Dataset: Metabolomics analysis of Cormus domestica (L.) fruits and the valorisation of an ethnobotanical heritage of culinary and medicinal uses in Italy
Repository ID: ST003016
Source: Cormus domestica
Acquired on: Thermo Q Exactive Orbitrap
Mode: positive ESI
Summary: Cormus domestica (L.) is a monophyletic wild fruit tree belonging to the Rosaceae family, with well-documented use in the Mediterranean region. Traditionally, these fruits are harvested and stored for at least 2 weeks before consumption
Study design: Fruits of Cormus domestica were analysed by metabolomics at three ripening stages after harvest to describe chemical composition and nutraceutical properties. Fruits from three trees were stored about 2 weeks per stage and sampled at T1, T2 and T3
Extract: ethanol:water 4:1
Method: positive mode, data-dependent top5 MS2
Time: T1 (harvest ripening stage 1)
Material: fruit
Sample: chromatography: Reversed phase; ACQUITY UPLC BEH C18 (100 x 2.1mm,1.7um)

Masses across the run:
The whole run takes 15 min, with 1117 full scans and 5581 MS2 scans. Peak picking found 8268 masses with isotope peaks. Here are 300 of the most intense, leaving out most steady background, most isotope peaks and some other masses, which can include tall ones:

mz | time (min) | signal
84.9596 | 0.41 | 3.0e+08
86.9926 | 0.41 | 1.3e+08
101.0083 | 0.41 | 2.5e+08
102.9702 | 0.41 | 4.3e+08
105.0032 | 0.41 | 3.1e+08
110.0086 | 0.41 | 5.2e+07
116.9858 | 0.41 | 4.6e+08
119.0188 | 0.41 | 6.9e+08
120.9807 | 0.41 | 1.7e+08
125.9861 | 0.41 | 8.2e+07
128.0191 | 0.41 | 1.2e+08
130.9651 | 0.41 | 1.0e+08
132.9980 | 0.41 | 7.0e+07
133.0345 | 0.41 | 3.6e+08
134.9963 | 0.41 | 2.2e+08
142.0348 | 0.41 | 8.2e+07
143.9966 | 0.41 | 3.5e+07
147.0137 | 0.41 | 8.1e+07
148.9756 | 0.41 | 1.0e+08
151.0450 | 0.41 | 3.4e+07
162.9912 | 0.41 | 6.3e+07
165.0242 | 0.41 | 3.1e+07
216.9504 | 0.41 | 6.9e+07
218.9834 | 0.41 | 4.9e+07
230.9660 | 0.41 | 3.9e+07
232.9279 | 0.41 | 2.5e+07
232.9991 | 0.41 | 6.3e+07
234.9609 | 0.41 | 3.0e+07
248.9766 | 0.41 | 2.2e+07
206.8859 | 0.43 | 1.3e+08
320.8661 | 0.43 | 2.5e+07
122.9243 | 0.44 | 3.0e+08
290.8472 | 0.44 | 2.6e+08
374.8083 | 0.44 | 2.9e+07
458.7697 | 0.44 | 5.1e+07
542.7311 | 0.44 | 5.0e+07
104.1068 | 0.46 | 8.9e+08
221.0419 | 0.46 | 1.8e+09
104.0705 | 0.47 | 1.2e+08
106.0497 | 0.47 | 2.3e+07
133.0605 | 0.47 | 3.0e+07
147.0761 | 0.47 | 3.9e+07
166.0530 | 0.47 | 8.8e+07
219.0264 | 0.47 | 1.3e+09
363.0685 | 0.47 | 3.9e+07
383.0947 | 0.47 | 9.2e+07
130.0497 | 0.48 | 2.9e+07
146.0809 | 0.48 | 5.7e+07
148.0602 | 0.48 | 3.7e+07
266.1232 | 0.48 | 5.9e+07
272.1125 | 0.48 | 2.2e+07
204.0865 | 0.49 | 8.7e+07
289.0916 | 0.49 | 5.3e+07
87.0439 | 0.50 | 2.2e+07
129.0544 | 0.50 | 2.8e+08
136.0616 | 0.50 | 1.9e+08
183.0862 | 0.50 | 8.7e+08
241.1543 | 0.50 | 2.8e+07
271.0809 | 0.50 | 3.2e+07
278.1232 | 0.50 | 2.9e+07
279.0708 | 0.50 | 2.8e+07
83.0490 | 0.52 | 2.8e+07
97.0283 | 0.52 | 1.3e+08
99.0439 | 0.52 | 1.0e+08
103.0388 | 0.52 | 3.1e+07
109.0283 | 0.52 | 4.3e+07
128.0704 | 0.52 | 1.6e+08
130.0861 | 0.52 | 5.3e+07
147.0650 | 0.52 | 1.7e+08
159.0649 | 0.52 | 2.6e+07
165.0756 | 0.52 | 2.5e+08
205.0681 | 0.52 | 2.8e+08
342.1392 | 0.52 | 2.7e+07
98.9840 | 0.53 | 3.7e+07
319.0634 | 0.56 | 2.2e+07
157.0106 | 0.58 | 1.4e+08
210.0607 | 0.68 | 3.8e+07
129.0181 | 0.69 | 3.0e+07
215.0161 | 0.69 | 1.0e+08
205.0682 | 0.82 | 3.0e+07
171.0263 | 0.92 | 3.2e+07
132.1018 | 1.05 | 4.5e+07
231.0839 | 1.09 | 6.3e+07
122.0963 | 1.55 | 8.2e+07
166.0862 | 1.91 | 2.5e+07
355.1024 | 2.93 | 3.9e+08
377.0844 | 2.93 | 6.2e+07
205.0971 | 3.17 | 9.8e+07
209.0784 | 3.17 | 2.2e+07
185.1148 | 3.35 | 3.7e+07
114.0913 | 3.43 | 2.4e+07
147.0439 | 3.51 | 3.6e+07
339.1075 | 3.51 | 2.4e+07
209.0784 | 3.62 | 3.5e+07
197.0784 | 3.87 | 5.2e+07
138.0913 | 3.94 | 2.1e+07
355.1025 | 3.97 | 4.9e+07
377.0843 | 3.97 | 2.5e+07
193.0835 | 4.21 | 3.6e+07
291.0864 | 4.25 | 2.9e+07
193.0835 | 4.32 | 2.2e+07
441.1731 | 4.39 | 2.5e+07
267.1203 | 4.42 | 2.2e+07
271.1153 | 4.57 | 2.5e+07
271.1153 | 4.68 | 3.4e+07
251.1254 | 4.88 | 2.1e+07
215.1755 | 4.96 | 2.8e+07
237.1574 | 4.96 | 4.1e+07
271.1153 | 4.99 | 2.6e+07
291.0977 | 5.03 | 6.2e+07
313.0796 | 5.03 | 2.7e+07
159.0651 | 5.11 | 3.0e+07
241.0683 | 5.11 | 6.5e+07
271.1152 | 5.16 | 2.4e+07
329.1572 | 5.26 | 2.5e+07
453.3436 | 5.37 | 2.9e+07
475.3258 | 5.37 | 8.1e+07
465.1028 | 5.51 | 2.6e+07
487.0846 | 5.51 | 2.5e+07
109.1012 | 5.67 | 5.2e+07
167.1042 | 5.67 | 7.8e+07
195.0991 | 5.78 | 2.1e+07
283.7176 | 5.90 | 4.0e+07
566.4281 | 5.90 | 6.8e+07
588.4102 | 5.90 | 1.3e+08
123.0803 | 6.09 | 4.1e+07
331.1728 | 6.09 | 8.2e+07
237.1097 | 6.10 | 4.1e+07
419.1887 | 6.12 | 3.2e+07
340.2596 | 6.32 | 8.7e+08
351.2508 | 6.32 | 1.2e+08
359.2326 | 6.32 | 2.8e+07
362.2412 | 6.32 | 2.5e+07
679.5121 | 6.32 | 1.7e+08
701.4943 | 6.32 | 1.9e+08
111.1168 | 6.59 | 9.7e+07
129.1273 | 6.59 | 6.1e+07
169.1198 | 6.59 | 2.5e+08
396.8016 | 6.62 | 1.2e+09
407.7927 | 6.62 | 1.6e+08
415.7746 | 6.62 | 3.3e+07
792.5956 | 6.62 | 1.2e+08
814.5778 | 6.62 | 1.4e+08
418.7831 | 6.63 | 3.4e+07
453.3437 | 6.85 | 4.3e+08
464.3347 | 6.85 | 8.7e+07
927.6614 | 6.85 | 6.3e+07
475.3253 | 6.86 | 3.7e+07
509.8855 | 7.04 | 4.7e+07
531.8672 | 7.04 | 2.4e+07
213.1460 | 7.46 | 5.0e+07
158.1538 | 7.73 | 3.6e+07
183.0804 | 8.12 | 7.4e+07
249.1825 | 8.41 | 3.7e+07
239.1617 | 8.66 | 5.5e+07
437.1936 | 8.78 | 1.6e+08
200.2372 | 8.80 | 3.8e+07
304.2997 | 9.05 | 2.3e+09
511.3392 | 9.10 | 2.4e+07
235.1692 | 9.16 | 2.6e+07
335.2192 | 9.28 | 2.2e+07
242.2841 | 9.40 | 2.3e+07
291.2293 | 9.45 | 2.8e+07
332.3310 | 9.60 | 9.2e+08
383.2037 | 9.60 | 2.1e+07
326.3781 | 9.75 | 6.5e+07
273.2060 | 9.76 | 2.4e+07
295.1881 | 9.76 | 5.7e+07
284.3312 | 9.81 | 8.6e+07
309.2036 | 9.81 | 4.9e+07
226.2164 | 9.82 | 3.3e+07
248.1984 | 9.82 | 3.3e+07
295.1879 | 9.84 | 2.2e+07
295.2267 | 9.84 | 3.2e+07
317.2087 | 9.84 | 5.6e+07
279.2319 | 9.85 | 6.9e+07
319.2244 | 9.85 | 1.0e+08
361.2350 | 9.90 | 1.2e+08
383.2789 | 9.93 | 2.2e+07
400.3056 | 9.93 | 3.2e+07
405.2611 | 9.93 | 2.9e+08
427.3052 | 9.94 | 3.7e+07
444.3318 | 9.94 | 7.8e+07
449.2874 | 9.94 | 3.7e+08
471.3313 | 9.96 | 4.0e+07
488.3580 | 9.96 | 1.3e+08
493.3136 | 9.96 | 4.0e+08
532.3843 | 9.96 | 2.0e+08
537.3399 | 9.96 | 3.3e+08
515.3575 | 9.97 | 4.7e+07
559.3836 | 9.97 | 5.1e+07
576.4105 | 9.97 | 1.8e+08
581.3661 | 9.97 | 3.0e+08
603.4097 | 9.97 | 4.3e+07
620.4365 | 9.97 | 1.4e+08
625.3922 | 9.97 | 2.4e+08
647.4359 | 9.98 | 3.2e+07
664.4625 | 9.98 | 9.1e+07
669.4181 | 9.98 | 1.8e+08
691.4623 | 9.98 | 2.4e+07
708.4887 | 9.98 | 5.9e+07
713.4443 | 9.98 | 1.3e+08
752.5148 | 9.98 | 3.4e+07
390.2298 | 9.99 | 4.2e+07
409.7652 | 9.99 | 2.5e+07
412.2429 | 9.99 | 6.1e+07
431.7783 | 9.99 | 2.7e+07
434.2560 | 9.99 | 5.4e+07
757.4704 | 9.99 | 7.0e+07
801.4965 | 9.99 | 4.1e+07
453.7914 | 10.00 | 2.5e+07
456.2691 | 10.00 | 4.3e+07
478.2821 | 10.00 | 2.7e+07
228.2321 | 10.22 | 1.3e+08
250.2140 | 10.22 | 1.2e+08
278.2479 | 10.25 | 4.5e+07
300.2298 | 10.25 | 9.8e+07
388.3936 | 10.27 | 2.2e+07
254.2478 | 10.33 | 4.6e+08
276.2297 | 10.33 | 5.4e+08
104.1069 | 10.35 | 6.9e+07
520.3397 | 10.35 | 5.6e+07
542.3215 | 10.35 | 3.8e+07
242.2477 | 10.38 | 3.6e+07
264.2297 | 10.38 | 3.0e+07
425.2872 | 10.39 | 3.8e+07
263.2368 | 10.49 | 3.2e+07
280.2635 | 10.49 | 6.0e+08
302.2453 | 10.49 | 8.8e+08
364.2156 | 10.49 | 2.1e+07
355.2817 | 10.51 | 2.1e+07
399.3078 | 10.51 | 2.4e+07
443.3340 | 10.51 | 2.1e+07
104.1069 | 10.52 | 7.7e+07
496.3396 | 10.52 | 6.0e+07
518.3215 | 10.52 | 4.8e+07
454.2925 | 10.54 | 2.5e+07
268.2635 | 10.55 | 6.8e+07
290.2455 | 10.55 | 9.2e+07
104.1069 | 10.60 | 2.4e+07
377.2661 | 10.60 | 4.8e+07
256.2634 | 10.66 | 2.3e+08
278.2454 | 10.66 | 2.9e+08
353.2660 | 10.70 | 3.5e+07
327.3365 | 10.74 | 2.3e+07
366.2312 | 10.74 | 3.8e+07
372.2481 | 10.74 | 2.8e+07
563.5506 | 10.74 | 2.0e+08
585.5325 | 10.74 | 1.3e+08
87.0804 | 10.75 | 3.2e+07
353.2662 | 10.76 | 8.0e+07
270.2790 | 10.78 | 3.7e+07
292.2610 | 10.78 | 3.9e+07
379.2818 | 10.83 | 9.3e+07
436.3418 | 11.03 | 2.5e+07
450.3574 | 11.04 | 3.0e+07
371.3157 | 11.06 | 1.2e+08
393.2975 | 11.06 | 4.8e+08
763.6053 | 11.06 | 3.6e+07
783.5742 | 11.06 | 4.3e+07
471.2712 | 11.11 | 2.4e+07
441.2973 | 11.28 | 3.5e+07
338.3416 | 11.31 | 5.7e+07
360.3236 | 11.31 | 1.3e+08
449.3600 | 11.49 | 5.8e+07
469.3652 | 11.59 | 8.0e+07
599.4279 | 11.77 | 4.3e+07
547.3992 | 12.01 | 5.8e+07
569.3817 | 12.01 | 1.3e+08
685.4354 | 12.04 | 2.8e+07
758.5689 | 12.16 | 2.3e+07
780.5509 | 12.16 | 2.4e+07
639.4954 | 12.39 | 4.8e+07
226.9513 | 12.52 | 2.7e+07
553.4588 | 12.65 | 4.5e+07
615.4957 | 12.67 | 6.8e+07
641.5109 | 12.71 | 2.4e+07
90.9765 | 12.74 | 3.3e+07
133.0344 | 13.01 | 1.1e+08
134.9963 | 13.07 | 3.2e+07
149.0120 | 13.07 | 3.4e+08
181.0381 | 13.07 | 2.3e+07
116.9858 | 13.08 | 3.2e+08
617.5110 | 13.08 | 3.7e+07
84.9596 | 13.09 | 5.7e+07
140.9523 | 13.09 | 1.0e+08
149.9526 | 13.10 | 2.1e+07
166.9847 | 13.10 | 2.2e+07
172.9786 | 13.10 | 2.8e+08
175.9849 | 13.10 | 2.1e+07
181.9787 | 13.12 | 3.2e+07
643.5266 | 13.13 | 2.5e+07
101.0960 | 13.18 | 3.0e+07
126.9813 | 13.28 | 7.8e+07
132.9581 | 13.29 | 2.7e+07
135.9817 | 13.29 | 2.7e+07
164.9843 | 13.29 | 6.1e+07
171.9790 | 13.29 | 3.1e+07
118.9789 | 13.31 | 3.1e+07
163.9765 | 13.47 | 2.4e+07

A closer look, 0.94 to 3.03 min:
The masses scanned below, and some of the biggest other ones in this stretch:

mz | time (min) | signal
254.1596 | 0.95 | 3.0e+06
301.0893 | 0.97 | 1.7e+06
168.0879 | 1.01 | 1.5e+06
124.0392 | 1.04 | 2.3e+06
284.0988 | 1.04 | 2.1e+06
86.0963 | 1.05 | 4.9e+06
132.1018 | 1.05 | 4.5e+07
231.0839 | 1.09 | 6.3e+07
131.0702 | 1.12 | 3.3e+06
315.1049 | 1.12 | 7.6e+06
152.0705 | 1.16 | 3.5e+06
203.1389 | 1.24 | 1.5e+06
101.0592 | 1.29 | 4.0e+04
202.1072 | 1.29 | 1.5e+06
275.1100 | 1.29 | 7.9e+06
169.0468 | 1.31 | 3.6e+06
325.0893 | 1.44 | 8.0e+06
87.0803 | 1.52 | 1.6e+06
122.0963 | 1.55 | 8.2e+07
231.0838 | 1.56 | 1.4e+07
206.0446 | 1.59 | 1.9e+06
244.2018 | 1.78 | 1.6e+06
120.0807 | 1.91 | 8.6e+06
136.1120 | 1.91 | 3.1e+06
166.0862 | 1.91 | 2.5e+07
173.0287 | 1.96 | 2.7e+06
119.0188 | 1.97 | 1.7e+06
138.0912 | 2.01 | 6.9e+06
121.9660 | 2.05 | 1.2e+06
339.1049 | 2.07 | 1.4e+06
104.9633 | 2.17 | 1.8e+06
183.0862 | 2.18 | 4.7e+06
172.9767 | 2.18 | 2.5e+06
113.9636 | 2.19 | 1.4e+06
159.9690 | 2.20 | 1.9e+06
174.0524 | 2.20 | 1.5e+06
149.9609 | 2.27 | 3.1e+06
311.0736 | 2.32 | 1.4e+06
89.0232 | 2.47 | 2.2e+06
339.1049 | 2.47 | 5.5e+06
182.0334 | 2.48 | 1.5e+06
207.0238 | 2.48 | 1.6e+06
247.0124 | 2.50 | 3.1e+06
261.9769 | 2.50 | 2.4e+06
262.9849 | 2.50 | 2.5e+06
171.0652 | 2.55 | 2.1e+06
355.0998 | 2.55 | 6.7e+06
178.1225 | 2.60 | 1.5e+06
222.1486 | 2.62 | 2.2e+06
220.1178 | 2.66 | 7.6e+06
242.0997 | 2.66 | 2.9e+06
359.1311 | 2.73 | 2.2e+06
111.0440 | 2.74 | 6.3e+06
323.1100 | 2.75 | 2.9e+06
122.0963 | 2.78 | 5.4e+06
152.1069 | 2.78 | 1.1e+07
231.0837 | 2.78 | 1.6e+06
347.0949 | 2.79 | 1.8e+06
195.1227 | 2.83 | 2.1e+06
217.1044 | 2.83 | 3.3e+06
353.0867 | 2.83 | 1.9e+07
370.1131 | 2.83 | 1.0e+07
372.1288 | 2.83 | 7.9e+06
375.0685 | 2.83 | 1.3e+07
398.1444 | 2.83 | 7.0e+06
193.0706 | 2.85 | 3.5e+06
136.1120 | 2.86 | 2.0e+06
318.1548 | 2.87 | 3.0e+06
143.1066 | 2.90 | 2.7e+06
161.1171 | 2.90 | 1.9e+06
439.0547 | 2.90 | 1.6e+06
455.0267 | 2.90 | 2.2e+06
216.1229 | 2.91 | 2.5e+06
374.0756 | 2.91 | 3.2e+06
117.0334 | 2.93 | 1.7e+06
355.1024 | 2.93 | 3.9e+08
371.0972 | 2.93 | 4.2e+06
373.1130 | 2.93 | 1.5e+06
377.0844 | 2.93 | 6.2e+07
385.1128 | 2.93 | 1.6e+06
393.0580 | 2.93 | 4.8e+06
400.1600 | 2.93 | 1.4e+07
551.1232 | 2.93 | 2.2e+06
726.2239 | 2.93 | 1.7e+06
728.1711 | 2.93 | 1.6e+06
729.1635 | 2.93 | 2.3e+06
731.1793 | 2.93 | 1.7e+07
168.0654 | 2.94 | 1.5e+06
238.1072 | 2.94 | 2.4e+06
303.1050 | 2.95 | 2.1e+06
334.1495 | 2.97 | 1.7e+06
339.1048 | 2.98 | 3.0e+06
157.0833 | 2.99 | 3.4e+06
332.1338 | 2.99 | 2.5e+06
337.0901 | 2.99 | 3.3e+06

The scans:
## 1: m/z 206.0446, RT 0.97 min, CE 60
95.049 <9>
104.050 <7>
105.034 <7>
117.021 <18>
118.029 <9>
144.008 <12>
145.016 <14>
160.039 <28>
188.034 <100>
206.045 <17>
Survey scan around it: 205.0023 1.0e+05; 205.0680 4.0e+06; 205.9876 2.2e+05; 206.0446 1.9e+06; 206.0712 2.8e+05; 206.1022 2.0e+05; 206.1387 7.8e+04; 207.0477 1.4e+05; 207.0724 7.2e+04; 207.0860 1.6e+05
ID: Ion C10H8NO4+, likely [M+H]+ of C10H7NO4; structure open.
Peak formulas, by exact mass:
- 206.045: precursor
- 188.034: C10H6NO3+ (H2O lost)
- 160.039: C9H6NO2+ (CH2O2 lost)
- 118.029: C7H4NO+ (C3H4O3 lost)
- 105.034: C7H5O+
- 104.050: C7H6N+

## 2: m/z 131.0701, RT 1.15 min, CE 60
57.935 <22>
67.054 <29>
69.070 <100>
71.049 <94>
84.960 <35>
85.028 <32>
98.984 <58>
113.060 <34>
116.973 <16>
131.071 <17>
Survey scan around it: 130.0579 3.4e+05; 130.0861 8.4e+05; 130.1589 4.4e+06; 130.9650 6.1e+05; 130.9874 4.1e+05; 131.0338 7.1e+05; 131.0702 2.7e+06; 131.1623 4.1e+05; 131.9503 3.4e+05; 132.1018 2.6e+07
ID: Ion C6H11O3+, likely [M+H]+ of C6H10O3; structure open.
Peak formulas, by exact mass:
- 131.071: precursor
- 113.060: C6H9O2+ (H2O lost)
- 85.028: C4H5O2+ (C2H6O lost)
- 71.049: C4H7O+ (C2H4O2 lost)
- 69.070: C5H9+ (CH2O3 lost)
- 67.054: C5H7+ (CH2O2 + H2O lost)
Possible structures for C6H10O3 [M+H]+ (probability):
- Mevalolactone, CC1(O)CCOC(=O)C1 (0.27)
- 3,4,5,6-Tetrahydro-4-hydroxy-6-methyl-2H-pyran-2-one, CC1CC(O)CC(=O)O1 (0.14)
- 6-hydroxy-4-methyloxan-2-one, CC1CC(=O)OC(O)C1 (0.05)
- 5-hydroxy-6-methyloxan-2-one, CC1OC(=O)CCC1O (0.03)
- not listed (0.51)

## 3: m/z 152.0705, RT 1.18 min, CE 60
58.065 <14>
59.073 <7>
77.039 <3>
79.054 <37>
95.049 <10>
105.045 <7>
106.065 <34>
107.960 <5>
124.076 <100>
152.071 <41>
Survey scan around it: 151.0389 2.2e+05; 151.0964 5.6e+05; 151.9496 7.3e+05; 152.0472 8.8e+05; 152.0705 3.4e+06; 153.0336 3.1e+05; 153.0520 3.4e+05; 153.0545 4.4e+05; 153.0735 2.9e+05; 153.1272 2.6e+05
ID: Ion formula C8H10NO2+; adduct and structure open.
Peak formulas, by exact mass:
- 152.071: precursor
- 124.076: C7H10NO+ (CO lost)
- 106.065: C7H8N+ (CH2O2 lost)
- 95.049: C6H7O+ (C2H3NO lost)
- 79.054: C6H7+ (C2H3NO2 lost)

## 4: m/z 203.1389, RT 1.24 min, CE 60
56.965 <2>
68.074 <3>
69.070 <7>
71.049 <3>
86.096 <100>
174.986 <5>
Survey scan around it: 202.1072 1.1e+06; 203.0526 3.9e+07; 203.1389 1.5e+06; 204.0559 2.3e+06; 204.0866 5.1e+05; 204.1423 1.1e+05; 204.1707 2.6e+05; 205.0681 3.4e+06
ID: Ion formula C9H19N2O3+; adduct and structure open. Likely class: Carboxylic acids and derivatives.
Peak formulas, by exact mass:
- 86.096: C5H12N+
- 69.070: C5H9+
Possible structures for C9H18N2O3 [M+H]+ (probability):
- Leu-ala, CC(C)CC(N)C(=O)NC(C)C(=O)O (0.23)
- H-ile-ala-oh, CCC(C)C(N)C(=O)NC(C)C(=O)O (0.04)
- Ala-Ile, CCC(C)C(NC(=O)C(C)N)C(=O)O (0.03)
- not listed (0.70)

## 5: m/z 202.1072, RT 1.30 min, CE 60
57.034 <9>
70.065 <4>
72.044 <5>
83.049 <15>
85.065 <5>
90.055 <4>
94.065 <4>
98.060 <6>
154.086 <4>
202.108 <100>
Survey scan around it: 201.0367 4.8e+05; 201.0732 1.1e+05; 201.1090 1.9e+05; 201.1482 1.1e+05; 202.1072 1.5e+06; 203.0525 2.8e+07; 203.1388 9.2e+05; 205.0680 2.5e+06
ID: Ion formula C9H16NO4+; adduct and structure open.
Peak formulas, by exact mass:
- 202.108: precursor
- 154.086: C8H12NO2+ (CH4O2 lost)
- 98.060: C5H8NO+
- 94.065: C6H8N+
- 90.055: C3H8NO2+
- 85.065: C5H9O+
- 83.049: C5H7O+
- 72.044: C3H6NO+
- 70.065: C4H8N+
- 57.034: C3H5O+

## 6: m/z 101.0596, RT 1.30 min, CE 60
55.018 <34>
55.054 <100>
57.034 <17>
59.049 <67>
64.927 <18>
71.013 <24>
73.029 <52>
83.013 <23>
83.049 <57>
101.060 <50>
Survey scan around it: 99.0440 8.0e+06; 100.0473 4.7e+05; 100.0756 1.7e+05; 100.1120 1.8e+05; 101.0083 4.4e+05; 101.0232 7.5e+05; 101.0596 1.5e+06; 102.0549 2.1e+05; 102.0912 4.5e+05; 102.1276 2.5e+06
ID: Ion C5H9O2+, likely [M+H]+ of C5H8O2; structure open. Likely class: Lactones.
Peak formulas, by exact mass:
- 101.060: precursor
- 83.049: C5H7O+ (H2O lost)
- 73.029: C3H5O2+ (C2H4 lost)
- 71.013: C3H3O2+ (C2H6 lost)
- 59.049: C3H7O+ (C2H2O lost)
- 57.034: C3H5O+ (C2H4O lost)
- 55.054: C4H7+ (CH2O2 lost)
- 55.018: C3H3O+ (C2H6O lost)
Possible structures for C5H8O2 [M+H]+ (probability):
- 5-valerolactone, O=C1CCCCO1 (0.40)
- pent-2-enoic acid, CCC=CC(=O)O (0.09)
- 4-ethyloxetan-2-one, CCC1CC(=O)O1 (0.05)
- not listed (0.46)

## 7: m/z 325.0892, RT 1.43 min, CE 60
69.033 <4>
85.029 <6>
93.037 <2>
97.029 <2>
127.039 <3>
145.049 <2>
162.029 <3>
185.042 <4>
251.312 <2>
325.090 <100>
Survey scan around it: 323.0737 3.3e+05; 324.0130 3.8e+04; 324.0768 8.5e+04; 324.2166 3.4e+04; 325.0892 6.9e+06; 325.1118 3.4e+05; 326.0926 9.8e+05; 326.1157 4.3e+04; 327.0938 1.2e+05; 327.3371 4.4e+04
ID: Ion C13H18NaO8+, likely [M+Na]+ of C13H18O8; structure open.
Peak formulas, by exact mass:
- 325.090: precursor
- 185.042: C6H10NaO5+
- 162.029: C7H7NaO3+•
- 145.049: C6H9O4+
- 127.039: C6H7O3+
- 97.029: C5H5O2+
- 85.029: C4H5O2+
- 69.033: C4H5O+

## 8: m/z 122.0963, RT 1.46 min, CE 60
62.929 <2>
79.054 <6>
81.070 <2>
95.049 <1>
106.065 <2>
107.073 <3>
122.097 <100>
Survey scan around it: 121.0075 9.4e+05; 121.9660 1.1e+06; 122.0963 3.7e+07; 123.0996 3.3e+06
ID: Ion C8H12N+, likely [M+H]+ of C8H11N; structure open. Likely class: Pyridines and derivatives.
Peak formulas, by exact mass:
- 122.097: precursor
- 107.073: C7H9N+•
- 106.065: C7H8N+ (CH4 lost)
- 81.070: C6H9+ (C2H3N lost)
- 79.054: C6H7+ (C2H5N lost)
Possible structures for C8H11N [M+H]+ (probability):
- 2,4,6-Trimethylpyridine, Cc1cc(C)nc(C)c1 (0.43)
- 2,3,6-trimethylpyridine, Cc1ccc(C)c(C)n1 (0.04)
- not listed (0.53)

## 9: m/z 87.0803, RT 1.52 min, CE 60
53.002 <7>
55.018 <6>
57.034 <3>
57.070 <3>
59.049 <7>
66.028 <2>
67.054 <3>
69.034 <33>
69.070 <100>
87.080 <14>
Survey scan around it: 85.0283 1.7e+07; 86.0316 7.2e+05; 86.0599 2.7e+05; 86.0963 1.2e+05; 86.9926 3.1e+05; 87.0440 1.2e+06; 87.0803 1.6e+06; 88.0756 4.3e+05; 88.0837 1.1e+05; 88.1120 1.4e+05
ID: Ion C5H11O+, likely [M+H]+ of C5H10O; structure open.
Peak formulas, by exact mass:
- 87.080: precursor
- 69.070: C5H9+ (H2O lost)
- 59.049: C3H7O+ (C2H4 lost)
Possible structures for C5H10O [M+H]+ (probability):
- Cyclopentanol, OC1CCCC1 (0.25)
- 2-Methyltetrahydrofuran, CC1CCCO1 (0.05)
- Isoprenol, C=C(C)CCO (0.04)
- Tetrahydropyran, C1CCOCC1 (0.03)
- not listed (0.63)

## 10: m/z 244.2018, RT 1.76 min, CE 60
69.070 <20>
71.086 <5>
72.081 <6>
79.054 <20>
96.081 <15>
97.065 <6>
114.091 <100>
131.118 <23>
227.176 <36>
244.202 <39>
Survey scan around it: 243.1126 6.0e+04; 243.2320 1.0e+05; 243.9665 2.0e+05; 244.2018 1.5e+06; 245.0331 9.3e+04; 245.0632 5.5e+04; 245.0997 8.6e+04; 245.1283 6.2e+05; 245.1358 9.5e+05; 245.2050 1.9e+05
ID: Ion formula C12H26N3O2+; adduct and structure open.
Peak formulas, by exact mass:
- 244.202: precursor
- 227.176: C12H23N2O2+ (NH3 lost)
- 131.118: C6H15N2O+
- 114.091: C6H12NO+
- 97.065: C6H9O+
- 96.081: C6H10N+
- 79.054: C6H7+
- 72.081: C4H10N+
- 71.086: C5H11+
- 69.070: C5H9+

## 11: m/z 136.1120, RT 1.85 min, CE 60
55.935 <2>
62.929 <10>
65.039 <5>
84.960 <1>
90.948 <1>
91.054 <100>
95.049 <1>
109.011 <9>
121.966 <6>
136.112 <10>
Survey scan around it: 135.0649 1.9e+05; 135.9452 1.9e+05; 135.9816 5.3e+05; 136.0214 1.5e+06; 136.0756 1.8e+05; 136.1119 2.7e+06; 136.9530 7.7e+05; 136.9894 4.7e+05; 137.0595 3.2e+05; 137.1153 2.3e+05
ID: Ion formula C9H14N+; adduct and structure open. Likely class: Benzene and substituted derivatives.
Peak formulas, by exact mass:
- 136.112: precursor
- 91.054: C7H7+ (C2H7N lost)
- 65.039: C5H5+ (C4H9N lost)

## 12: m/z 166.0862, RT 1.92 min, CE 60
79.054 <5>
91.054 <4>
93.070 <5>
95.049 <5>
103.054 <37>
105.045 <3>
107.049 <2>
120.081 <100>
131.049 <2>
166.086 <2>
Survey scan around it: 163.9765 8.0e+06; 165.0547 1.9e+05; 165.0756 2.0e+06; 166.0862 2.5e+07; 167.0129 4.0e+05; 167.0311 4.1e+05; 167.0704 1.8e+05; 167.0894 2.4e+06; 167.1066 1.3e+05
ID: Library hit: Phenylalanine; C9H11NO2; [M+H]+; NC(Cc1ccccc1)C(=O)O. (Carboxylic acids and derivatives).
Peak formulas, by exact mass:
- 166.086: precursor
- 120.081: C8H10N+ phenylalanine immonium
- 107.049: C7H7O+ (C2H5NO lost)
- 103.054: C8H7+ (CH5NO2 lost)
- 95.049: C6H7O+ (C3H5NO lost)
- 93.070: C7H9+ (C2H3NO2 lost)
- 91.054: C7H7+ benzyl/tropylium
- 79.054: C6H7+ (C3H5NO2 lost)

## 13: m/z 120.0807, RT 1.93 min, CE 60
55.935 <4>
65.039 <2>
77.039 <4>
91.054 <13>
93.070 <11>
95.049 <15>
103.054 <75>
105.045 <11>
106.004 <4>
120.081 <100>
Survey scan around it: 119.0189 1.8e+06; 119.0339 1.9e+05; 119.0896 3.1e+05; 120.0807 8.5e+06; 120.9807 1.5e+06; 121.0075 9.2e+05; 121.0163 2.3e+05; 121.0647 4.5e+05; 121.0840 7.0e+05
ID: Comes out with scan 12, which has this ion among its fragments, so it may be a piece formed before the scan. Without that clue: Ion formula C8H10N+; adduct and structure open. Possibly formed in the source.
Peak formulas, by exact mass:
- 120.081: precursor
- 103.054: C8H7+ (NH3 lost)
- 93.070: C7H9+ (HCN lost)
- 91.054: C7H7+ (CH3N lost)
- 77.039: C6H5+ (C2H5N lost)

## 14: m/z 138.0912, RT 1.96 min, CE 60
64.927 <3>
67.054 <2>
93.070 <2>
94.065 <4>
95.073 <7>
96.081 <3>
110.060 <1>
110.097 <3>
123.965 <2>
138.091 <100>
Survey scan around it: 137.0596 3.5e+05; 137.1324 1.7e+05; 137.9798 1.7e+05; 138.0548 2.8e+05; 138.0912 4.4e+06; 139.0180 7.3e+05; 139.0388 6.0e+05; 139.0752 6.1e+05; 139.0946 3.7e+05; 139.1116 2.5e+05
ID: Ion C8H12NO+, likely [M+H]+ of C8H11NO; structure open.
Peak formulas, by exact mass:
- 138.091: precursor
- 110.097: C7H12N+ (CO lost)
- 110.060: C6H8NO+ (C2H4 lost)
- 96.081: C6H10N+ (C2H2O lost)
- 94.065: C6H8N+ (C2H4O lost)
- 93.070: C7H9+ (CH3NO lost)
- 67.054: C5H7+ (C3H5NO lost)

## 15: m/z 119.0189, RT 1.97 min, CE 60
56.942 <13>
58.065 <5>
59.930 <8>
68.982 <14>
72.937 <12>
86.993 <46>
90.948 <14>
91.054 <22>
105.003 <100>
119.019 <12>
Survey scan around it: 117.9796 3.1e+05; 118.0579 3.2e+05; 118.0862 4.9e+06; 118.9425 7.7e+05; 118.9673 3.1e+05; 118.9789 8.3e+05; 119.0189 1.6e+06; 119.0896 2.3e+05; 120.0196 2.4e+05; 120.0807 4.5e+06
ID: Likely magnesium adduct ion: MgC2H7O4+. The spectrum may be mixed.

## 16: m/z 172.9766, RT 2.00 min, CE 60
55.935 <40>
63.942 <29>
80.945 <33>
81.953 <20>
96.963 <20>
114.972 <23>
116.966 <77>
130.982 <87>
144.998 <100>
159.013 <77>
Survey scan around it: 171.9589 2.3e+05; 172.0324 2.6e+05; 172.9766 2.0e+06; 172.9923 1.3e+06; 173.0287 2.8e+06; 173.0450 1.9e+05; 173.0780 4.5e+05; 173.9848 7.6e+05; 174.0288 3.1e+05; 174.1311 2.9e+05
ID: Likely inorganic or metal-containing ion. The spectrum may be mixed.

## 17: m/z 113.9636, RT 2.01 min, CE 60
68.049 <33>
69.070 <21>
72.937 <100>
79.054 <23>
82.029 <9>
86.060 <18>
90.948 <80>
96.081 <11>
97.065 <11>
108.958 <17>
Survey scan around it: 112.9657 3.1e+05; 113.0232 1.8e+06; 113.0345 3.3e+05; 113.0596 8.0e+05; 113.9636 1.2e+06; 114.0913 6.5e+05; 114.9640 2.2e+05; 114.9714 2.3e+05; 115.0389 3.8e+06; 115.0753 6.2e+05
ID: Likely iron adduct ion: FeC2H4NO+.

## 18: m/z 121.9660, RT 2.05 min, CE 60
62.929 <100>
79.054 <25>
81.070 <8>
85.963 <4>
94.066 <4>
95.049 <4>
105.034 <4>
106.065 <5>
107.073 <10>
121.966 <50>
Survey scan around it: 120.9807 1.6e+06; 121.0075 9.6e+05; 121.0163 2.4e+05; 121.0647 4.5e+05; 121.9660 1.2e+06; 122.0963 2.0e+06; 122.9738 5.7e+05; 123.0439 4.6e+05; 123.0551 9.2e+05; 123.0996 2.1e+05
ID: Likely inorganic or metal-containing ion. The spectrum may be mixed.

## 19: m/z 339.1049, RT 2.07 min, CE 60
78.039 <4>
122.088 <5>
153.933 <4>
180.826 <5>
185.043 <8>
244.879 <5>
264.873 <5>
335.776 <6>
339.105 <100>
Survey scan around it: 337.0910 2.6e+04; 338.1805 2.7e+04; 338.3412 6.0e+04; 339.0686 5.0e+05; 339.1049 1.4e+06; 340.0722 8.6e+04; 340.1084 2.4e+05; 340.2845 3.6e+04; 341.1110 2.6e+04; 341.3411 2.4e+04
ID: Ion formula probably C14H20NaO8+. A better scan would help confirm this.

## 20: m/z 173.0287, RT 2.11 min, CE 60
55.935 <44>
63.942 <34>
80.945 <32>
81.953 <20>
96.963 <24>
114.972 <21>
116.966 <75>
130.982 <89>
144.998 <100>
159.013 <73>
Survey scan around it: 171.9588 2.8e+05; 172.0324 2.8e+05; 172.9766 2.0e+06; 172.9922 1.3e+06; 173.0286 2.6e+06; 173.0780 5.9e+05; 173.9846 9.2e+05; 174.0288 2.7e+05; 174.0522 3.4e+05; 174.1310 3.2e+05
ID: Likely inorganic or metal-containing ion. The spectrum may be mixed.

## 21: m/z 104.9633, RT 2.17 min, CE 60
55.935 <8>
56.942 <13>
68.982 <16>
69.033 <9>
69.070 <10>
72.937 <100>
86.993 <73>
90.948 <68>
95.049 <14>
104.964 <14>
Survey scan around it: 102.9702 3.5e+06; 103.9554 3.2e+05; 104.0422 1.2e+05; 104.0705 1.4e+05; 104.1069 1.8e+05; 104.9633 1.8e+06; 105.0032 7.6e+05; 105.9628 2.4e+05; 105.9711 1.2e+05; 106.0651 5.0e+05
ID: Likely inorganic or metal-containing ion.

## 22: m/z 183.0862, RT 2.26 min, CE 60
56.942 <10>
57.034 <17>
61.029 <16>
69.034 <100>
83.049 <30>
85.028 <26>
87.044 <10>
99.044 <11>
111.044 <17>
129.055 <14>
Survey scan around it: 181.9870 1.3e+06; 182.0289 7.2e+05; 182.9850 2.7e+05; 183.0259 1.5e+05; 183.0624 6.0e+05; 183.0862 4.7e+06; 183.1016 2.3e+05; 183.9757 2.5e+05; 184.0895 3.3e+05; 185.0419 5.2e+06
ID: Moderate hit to Mannitol, OCC(O)C(O)C(O)C(O)CO; C6H14O6 as [M+H]+. The formula is firmer than the structure. Class: Organic oxygen compounds > Organooxygen compounds.
Peak formulas, by exact mass:
- 129.055: C6H9O3+ (3 H2O lost)
- 111.044: C6H7O2+
- 99.044: C5H7O2+
- 87.044: C4H7O2+
- 85.028: C4H5O2+
- 83.049: C5H7O+
- 69.034: C4H5O+
- 61.029: C2H5O2+
- 57.034: C3H5O+

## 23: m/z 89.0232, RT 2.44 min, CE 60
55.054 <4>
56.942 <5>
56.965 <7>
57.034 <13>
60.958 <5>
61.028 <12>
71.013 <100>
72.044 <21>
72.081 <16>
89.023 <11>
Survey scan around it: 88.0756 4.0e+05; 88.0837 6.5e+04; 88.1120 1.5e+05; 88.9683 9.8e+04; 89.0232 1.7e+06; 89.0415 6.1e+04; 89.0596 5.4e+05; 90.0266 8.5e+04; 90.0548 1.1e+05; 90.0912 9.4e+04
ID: Ion C3H5O3+, likely [M+H]+ of C3H4O3; structure open.
Peak formulas, by exact mass:
- 89.023: precursor
- 71.013: C3H3O2+ (H2O lost)
- 61.028: C2H5O2+ (CO lost)
Possible structures for C3H4O3 [M+H]+ (probability):
- Pyruvic acid, CC(=O)C(=O)O (0.15)
- 3-Oxopropanoic acid, O=CCC(=O)O (0.15)
- Glucic acid, O=CC(O)C=O (0.05)
- not listed (0.65)

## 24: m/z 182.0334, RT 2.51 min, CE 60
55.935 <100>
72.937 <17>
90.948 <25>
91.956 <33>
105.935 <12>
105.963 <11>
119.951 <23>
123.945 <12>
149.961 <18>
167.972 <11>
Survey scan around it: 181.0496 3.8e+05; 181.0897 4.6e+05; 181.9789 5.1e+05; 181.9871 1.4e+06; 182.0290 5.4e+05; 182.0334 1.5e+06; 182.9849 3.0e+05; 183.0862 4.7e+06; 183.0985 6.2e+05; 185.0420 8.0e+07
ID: Likely inorganic or metal-containing ion. The spectrum may be mixed.

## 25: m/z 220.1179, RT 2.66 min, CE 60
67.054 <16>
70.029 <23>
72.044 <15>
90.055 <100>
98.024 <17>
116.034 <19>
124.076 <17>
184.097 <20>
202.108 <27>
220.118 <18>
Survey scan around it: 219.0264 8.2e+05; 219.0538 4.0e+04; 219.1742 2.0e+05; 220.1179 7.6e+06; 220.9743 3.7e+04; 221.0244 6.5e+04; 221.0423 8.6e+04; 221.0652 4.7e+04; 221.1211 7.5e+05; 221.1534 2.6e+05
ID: Putatively pantothenic acid (C9H17NO5, [M+H]+): CC(C)(CO)C(O)C(=O)NCCC(=O)O. (Organooxygen compounds).
Peak formulas, by exact mass:
- 220.118: precursor
- 202.108: C9H16NO4+ (H2O lost)
- 184.097: C9H14NO3+ (2 H2O lost)
- 124.076: C7H10NO+
- 116.034: C4H6NO3+
- 98.024: C4H4NO2+
- 90.055: C3H8NO2+
- 72.044: C3H6NO+
- 70.029: C3H4NO+
- 67.054: C5H7+

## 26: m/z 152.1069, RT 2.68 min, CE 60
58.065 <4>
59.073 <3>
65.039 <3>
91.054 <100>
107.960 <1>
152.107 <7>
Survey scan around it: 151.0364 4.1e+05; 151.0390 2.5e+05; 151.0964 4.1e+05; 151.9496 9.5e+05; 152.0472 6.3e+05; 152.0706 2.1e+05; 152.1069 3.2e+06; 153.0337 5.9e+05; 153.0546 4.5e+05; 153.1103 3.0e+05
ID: Ion formula C9H14NO+; adduct and structure open. Likely class: Benzene and substituted derivatives.
Peak formulas, by exact mass:
- 152.107: precursor
- 91.054: C7H7+ (C2H7NO lost)

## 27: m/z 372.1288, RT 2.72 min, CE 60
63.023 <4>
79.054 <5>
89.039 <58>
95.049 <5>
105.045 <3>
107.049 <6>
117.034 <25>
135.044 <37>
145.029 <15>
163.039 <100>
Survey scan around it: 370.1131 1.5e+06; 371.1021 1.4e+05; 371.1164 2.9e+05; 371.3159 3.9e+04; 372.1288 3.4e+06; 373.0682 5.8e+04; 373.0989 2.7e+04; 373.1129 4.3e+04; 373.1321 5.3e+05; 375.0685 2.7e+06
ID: Ion C16H22NO9+, likely [M+NH4]+ of C16H18O9; structure open. Likely class: Cinnamic acids and derivatives.
Peak formulas, by exact mass:
- 163.039: C9H7O3+
- 145.029: C9H5O2+
- 135.044: C8H7O2+
- 117.034: C8H5O+
- 107.049: C7H7O+
- 95.049: C6H7O+
- 89.039: C7H5+
- 79.054: C6H7+
Possible structures for C16H18O9 [M+NH4]+ (probability):
- Chlorogenic Acid, O=C(C=Cc1ccc(O)c(O)c1)OC1CC(O)(C(=O)O)CC(O)C1O (0.10)
- not listed (0.90)

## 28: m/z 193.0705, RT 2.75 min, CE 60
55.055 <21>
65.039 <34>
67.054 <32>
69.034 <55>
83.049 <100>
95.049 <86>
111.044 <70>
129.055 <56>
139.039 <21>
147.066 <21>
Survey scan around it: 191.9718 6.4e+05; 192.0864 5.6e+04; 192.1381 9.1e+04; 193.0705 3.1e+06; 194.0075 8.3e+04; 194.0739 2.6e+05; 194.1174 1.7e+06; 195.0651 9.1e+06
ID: [M+H]+ of Quinic acid (C7H12O6); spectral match. O=C(O)C1(O)CC(O)C(O)C(O)C1. Belongs to Organic oxygen compounds / Organooxygen compounds.
Peak formulas, by exact mass:
- 147.066: C6H11O4+ (CH2O2 lost)
- 139.039: C7H7O3+ (3 H2O lost)
- 129.055: C6H9O3+ (CH2O2 + H2O lost)
- 111.044: C6H7O2+
- 95.049: C6H7O+
- 83.049: C5H7O+
- 69.034: C4H5O+
- 67.054: C5H7+
- 65.039: C5H5+
- 55.055: C4H7+

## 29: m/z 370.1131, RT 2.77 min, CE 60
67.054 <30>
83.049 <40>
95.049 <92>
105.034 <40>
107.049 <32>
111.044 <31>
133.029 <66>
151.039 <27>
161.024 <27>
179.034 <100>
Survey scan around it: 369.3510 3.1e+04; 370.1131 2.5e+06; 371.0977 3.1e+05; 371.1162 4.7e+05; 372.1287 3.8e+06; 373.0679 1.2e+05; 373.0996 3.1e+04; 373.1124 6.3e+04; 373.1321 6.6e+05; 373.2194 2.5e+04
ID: Ion formula C16H20NO9+; adduct and structure open.
Peak formulas, by exact mass:
- 179.034: C9H7O4+
- 161.024: C9H5O3+
- 151.039: C8H7O3+
- 133.029: C8H5O2+
- 111.044: C6H7O2+
- 107.049: C7H7O+
- 105.034: C7H5O+
- 95.049: C6H7O+
- 83.049: C5H7O+
- 67.054: C5H7+

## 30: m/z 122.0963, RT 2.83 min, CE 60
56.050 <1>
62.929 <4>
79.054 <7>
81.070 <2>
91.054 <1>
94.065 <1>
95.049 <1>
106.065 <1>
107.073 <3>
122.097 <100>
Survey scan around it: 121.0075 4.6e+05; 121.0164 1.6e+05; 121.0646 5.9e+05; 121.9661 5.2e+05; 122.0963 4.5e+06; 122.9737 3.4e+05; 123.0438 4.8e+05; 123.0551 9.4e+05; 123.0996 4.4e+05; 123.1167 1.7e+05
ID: Ion formula C8H12N+; adduct and structure open. Likely class: Pyridines and derivatives.
Peak formulas, by exact mass:
- 122.097: precursor
- 107.073: C7H9N+•
- 106.065: C7H8N+ (CH4 lost)
- 94.065: C6H8N+ (C2H4 lost)
- 91.054: C7H7+ (CH5N lost)
- 81.070: C6H9+ (C2H3N lost)
- 79.054: C6H7+ (C2H5N lost)
- 56.050: C3H6N+ (C5H6 lost)

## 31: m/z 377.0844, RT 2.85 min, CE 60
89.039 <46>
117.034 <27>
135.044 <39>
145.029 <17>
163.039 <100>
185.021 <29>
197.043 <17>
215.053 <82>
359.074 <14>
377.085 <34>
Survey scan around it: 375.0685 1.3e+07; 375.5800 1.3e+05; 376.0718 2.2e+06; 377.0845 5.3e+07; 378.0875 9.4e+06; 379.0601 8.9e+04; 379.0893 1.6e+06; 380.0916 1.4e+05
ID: Tentative: Chlorogenic Acid (C16H18O9, [M+Na]+), O=C(C=Cc1ccc(O)c(O)c1)OC1CC(O)(C(=O)O)CC(O)C1O, or a close isomer. Compound class: Organooxygen compounds.
Peak formulas, by exact mass:
- 377.085: precursor
- 215.053: C7H12NaO6+
- 197.043: C7H10NaO5+
- 185.021: C9H6NaO3+
- 163.039: C9H7O3+
- 145.029: C9H5O2+
- 135.044: C8H7O2+
- 117.034: C8H5O+

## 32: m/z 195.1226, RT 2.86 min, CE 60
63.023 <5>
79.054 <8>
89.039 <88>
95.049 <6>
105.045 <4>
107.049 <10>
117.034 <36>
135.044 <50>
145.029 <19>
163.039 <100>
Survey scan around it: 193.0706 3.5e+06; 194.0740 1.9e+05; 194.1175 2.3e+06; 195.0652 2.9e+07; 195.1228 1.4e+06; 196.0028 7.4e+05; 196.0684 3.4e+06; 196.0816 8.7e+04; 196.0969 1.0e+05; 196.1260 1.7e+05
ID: Unassigned. The spectrum may be mixed.

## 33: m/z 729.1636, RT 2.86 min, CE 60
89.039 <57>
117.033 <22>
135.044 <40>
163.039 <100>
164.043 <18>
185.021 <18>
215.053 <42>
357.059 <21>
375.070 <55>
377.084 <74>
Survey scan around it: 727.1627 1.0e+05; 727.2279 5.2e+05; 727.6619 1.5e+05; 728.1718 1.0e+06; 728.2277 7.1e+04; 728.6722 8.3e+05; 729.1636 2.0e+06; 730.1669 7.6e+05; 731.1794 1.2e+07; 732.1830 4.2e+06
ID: Ion C32H34NaO18+, likely [M+Na]+ of C32H34O18; structure open. Likely class: Organooxygen compounds.
Peak formulas, by exact mass:
- 377.084: C16H18NaO9+
- 375.070: C16H16NaO9+
- 357.059: C16H14NaO8+
- 215.053: C7H12NaO6+
- 185.021: C9H6NaO3+
- 163.039: C9H7O3+
- 135.044: C8H7O2+
- 117.033: C8H5O+
- 89.039: C7H5+

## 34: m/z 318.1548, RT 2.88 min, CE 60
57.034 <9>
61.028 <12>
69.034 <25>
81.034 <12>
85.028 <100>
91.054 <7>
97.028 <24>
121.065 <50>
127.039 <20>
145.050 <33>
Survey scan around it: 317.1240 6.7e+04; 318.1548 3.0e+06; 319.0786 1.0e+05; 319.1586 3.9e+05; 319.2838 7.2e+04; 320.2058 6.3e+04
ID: Ion formula C14H24NO7+; adduct and structure open. Likely class: Organooxygen compounds.
Peak formulas, by exact mass:
- 145.050: C6H9O4+
- 127.039: C6H7O3+
- 121.065: C8H9O+
- 97.028: C5H5O2+
- 91.054: C7H7+
- 85.028: C4H5O2+
- 81.034: C5H5O+
- 69.034: C4H5O+
- 61.028: C2H5O2+
- 57.034: C3H5O+

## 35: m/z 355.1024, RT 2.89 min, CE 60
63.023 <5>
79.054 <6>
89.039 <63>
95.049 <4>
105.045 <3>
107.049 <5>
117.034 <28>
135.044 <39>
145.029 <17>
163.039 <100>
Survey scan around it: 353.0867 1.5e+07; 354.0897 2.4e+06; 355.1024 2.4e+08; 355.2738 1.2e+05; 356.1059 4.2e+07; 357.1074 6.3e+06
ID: Comes out with scan 31, and the two masses fit one molecule, C16H18O9, as [M+Na]+ there and [M+H]+ here. [M+H]+ of Chlorogenic Acid (C16H18O9); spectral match. O=C(C=Cc1ccc(O)c(O)c1)OC1CC(O)(C(=O)O)CC(O)C1O The isomer Cryptochlorogenic acid (O=C(C=Cc1ccc(O)c(O)c1)OC1C(O)CC(O)(C(=O)O)CC1O) fits about as well. Belongs to Organooxygen compounds.
Peak formulas, by exact mass:
- 163.039: C9H7O3+
- 145.029: C9H5O2+
- 135.044: C8H7O2+
- 117.034: C8H5O+
- 107.049: C7H7O+
- 95.049: C6H7O+
- 89.039: C7H5+
- 79.054: C6H7+
- 63.023: C5H3+

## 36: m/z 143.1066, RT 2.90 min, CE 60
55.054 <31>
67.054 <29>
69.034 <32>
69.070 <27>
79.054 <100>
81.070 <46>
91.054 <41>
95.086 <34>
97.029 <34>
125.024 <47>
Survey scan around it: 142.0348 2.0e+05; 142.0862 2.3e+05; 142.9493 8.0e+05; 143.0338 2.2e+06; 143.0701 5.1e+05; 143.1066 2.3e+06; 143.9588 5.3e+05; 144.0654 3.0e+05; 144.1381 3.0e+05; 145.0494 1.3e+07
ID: Ion C8H15O2+, likely [M+H]+ of C8H14O2; structure open.
Peak formulas, by exact mass:
- 95.086: C7H11+ (CH4O2 lost)
- 91.054: C7H7+
- 81.070: C6H9+ (C2H6O2 lost)
- 79.054: C6H7+
- 69.070: C5H9+ (C3H6O2 lost)
- 69.034: C4H5O+ (C4H10O lost)
- 67.054: C5H7+ (C3H8O2 lost)
- 55.054: C4H7+ (C4H8O2 lost)

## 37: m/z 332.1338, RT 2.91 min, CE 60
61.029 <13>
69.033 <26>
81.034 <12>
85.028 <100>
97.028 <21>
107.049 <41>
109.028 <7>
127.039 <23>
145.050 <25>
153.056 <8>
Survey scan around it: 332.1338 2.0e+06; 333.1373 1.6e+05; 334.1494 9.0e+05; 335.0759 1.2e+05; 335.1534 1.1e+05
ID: Ion formula C14H22NO8+; adduct and structure open. Likely class: Organooxygen compounds.
Peak formulas, by exact mass:
- 145.050: C6H9O4+
- 127.039: C6H7O3+
- 109.028: C6H5O2+
- 107.049: C7H7O+
- 97.028: C5H5O2+
- 85.028: C4H5O2+
- 81.034: C5H5O+
- 69.033: C4H5O+
- 61.029: C2H5O2+

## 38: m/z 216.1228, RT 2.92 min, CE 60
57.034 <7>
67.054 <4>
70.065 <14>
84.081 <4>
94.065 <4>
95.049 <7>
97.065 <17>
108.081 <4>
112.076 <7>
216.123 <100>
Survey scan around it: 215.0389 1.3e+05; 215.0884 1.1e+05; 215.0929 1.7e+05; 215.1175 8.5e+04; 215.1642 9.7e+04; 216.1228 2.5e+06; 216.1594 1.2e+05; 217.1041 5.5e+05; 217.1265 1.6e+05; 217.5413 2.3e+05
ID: Ion C10H18NO4+, likely [M+H]+ of C10H17NO4; structure open.
Peak formulas, by exact mass:
- 216.123: precursor
- 112.076: C6H10NO+
- 108.081: C7H10N+
- 97.065: C6H9O+
- 95.049: C6H7O+
- 94.065: C6H8N+
- 84.081: C5H10N+
- 70.065: C4H8N+
- 67.054: C5H7+
- 57.034: C3H5O+

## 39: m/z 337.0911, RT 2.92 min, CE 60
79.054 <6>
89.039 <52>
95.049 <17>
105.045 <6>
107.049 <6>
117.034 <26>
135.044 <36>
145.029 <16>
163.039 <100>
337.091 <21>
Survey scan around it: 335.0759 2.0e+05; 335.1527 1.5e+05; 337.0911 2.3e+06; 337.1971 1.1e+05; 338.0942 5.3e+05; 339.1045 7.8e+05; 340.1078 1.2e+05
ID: Ion C16H17O8+, likely [M+H]+ of C16H16O8; structure open. Likely class: Cinnamic acids and derivatives.
Peak formulas, by exact mass:
- 337.091: precursor
- 163.039: C9H7O3+
- 145.029: C9H5O2+
- 135.044: C8H7O2+
- 117.034: C8H5O+
- 107.049: C7H7O+
- 95.049: C6H7O+
- 89.039: C7H5+
- 79.054: C6H7+
Possible structures for C16H16O8 [M+H]+ (probability):
- Dactylifric acid, O=C(C=Cc1ccc(O)c(O)c1)OC1C=C(C(=O)O)CC(O)C1O (0.14)
- 3-Caffeoylquinic acid lactone, O=C(C=Cc1ccc(O)c(O)c1)OC1CC2(O)CC(OC2=O)C1O (0.09)
- 4-o-caffeoylshikimic acid, O=C(C=Cc1ccc(O)c(O)c1)OC1C(O)C=C(C(=O)O)CC1O (0.07)
- O=C(C=Cc1ccc(O)c(O)c1)OC12CC(O)C(O)C(C1)OC2=O (0.05)
- not listed (0.65)

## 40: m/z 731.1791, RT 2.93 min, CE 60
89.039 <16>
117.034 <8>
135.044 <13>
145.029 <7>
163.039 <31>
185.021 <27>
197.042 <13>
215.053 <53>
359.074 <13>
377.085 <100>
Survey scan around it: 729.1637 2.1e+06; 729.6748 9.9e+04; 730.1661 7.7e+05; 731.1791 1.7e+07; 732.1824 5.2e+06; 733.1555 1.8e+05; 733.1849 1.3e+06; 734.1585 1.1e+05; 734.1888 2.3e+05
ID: Comes out with scan 35, and the two masses fit one molecule, C16H18O9, as [M+H]+ there and [2M+Na]+ here. That would make the ion C32H36NaO18+.
Peak formulas, by exact mass:
- 377.085: C16H18NaO9+
- 359.074: C16H16NaO8+
- 215.053: C7H12NaO6+
- 197.042: C7H10NaO5+
- 185.021: C9H6NaO3+
- 163.039: C9H7O3+
- 145.029: C9H5O2+
- 135.044: C8H7O2+
- 117.034: C8H5O+
- 89.039: C7H5+

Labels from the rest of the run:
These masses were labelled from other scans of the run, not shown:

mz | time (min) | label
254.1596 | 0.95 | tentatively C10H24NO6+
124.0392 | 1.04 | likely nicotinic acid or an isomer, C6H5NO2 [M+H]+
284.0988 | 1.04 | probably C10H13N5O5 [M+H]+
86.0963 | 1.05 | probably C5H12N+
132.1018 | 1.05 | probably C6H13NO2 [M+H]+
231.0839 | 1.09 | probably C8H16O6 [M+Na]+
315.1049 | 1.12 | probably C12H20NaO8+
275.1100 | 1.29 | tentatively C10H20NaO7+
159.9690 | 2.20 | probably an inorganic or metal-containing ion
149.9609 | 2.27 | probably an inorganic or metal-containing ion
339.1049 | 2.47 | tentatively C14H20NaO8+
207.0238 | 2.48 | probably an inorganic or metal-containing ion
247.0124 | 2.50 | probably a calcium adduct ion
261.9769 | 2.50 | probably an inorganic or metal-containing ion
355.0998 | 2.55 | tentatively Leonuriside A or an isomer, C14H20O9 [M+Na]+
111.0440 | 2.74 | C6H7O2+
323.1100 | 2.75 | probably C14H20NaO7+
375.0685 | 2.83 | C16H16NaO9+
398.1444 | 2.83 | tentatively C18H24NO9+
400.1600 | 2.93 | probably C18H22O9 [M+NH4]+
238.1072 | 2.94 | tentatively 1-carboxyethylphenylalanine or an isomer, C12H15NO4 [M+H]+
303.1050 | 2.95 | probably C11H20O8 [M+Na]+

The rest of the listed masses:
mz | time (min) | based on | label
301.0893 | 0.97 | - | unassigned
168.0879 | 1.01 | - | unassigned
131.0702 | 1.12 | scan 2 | probably C6H10O3 [M+H]+
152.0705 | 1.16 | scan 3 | C8H10NO2+
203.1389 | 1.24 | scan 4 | C9H19N2O3+
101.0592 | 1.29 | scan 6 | probably C5H8O2 [M+H]+
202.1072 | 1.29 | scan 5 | C9H16NO4+
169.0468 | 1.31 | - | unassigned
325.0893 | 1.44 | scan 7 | probably C13H18O8 [M+Na]+
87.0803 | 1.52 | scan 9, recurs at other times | probably C5H10O [M+H]+ (perhaps background, or a peak's tail)
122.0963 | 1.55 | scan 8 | probably C8H11N [M+H]+
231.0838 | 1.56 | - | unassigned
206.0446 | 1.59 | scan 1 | probably C10H7NO4 [M+H]+
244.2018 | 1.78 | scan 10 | C12H26N3O2+
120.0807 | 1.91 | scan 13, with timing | C8H10N+, probably an in-source fragment of the molecule that gives 166.0862 (putatively Phenylalanine)
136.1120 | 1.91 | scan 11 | C9H14N+
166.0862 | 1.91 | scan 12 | putatively Phenylalanine, C9H11NO2 [M+H]+
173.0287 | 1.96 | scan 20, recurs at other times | probably an inorganic or metal-containing ion (perhaps background, or a peak's tail)
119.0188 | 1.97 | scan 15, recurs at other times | probably a magnesium adduct ion (perhaps background, or a peak's tail)
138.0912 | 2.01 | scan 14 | probably C8H11NO [M+H]+
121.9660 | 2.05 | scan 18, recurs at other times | probably an inorganic or metal-containing ion (perhaps background, or a peak's tail)
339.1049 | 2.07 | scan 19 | tentatively C14H20NaO8+
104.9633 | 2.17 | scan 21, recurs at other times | probably an inorganic or metal-containing ion (perhaps background, or a peak's tail)
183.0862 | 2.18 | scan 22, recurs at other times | tentatively Mannitol or an isomer, C6H14O6 [M+H]+ (perhaps background, or a peak's tail)
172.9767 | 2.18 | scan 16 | probably an inorganic or metal-containing ion
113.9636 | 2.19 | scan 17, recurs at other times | probably an iron adduct ion (perhaps background, or a peak's tail)
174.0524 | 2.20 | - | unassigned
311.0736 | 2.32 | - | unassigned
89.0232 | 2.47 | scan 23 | probably C3H4O3 [M+H]+
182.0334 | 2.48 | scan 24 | probably an inorganic or metal-containing ion
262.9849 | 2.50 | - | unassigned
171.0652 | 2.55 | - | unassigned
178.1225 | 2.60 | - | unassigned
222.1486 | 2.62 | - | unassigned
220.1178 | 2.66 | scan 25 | putatively pantothenic acid, C9H17NO5 [M+H]+
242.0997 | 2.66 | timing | probably [M+Na]+ of the molecule that gives 220.1178 (putatively pantothenic acid)
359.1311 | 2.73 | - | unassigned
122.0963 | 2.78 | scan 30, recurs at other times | C8H12N+ (perhaps background, or a peak's tail)
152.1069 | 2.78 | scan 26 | C9H14NO+
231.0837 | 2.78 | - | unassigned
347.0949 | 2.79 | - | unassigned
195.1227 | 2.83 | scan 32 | unassigned
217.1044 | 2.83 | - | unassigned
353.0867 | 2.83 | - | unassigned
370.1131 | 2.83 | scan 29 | C16H20NO9+
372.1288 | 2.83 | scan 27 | probably C16H18O9 [M+NH4]+
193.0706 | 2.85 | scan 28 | putatively Quinic acid, C7H12O6 [M+H]+
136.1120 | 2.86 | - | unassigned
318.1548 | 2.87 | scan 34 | C14H24NO7+
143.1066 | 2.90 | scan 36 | probably C8H14O2 [M+H]+
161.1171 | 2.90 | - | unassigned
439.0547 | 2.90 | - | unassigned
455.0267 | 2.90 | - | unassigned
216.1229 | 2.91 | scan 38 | probably C10H17NO4 [M+H]+
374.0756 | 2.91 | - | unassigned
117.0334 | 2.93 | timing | probably an in-source fragment of the molecule that gives 355.1024 (putatively Chlorogenic Acid or an isomer)
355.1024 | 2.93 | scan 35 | putatively Chlorogenic Acid or an isomer, C16H18O9 [M+H]+
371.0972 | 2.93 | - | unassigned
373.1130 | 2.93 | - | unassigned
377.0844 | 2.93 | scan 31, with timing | probably [M+Na]+ of the molecule that gives 355.1024 (putatively Chlorogenic Acid or an isomer)
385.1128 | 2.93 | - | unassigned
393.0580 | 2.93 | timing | probably [M+K]+ of the molecule that gives 355.1024 (putatively Chlorogenic Acid or an isomer)
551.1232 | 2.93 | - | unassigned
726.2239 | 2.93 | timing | probably [2M+NH4]+ of the molecule that gives 355.1024 (putatively Chlorogenic Acid or an isomer)
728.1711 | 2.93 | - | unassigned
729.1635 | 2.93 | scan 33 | probably C32H34O18 [M+Na]+
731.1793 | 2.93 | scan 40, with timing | probably [2M+Na]+ of the molecule that gives 355.1024 (putatively Chlorogenic Acid or an isomer)
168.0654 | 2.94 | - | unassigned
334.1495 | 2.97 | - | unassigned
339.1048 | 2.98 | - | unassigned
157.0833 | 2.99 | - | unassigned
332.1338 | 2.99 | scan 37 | C14H22NO8+
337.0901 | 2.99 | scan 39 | probably C16H16O8 [M+H]+

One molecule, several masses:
- At 1.91 min, 2 masses probably come from one molecule, putatively Phenylalanine (C9H11NO2): 166.0862 [M+H]+ and 120.0807 fragment.
- At 2.66 min, 2 masses probably come from one molecule, putatively pantothenic acid (C9H17NO5): 220.1178 [M+H]+ and 242.0997 [M+Na]+.
- At 2.93 min, 6 masses probably come from one molecule, putatively Chlorogenic Acid or an isomer (C16H18O9): 355.1024 [M+H]+, 377.0844 [M+Na]+, 393.0580 [M+K]+, 731.1793 [2M+Na]+, 726.2239 [2M+NH4]+ and 117.0334 fragment.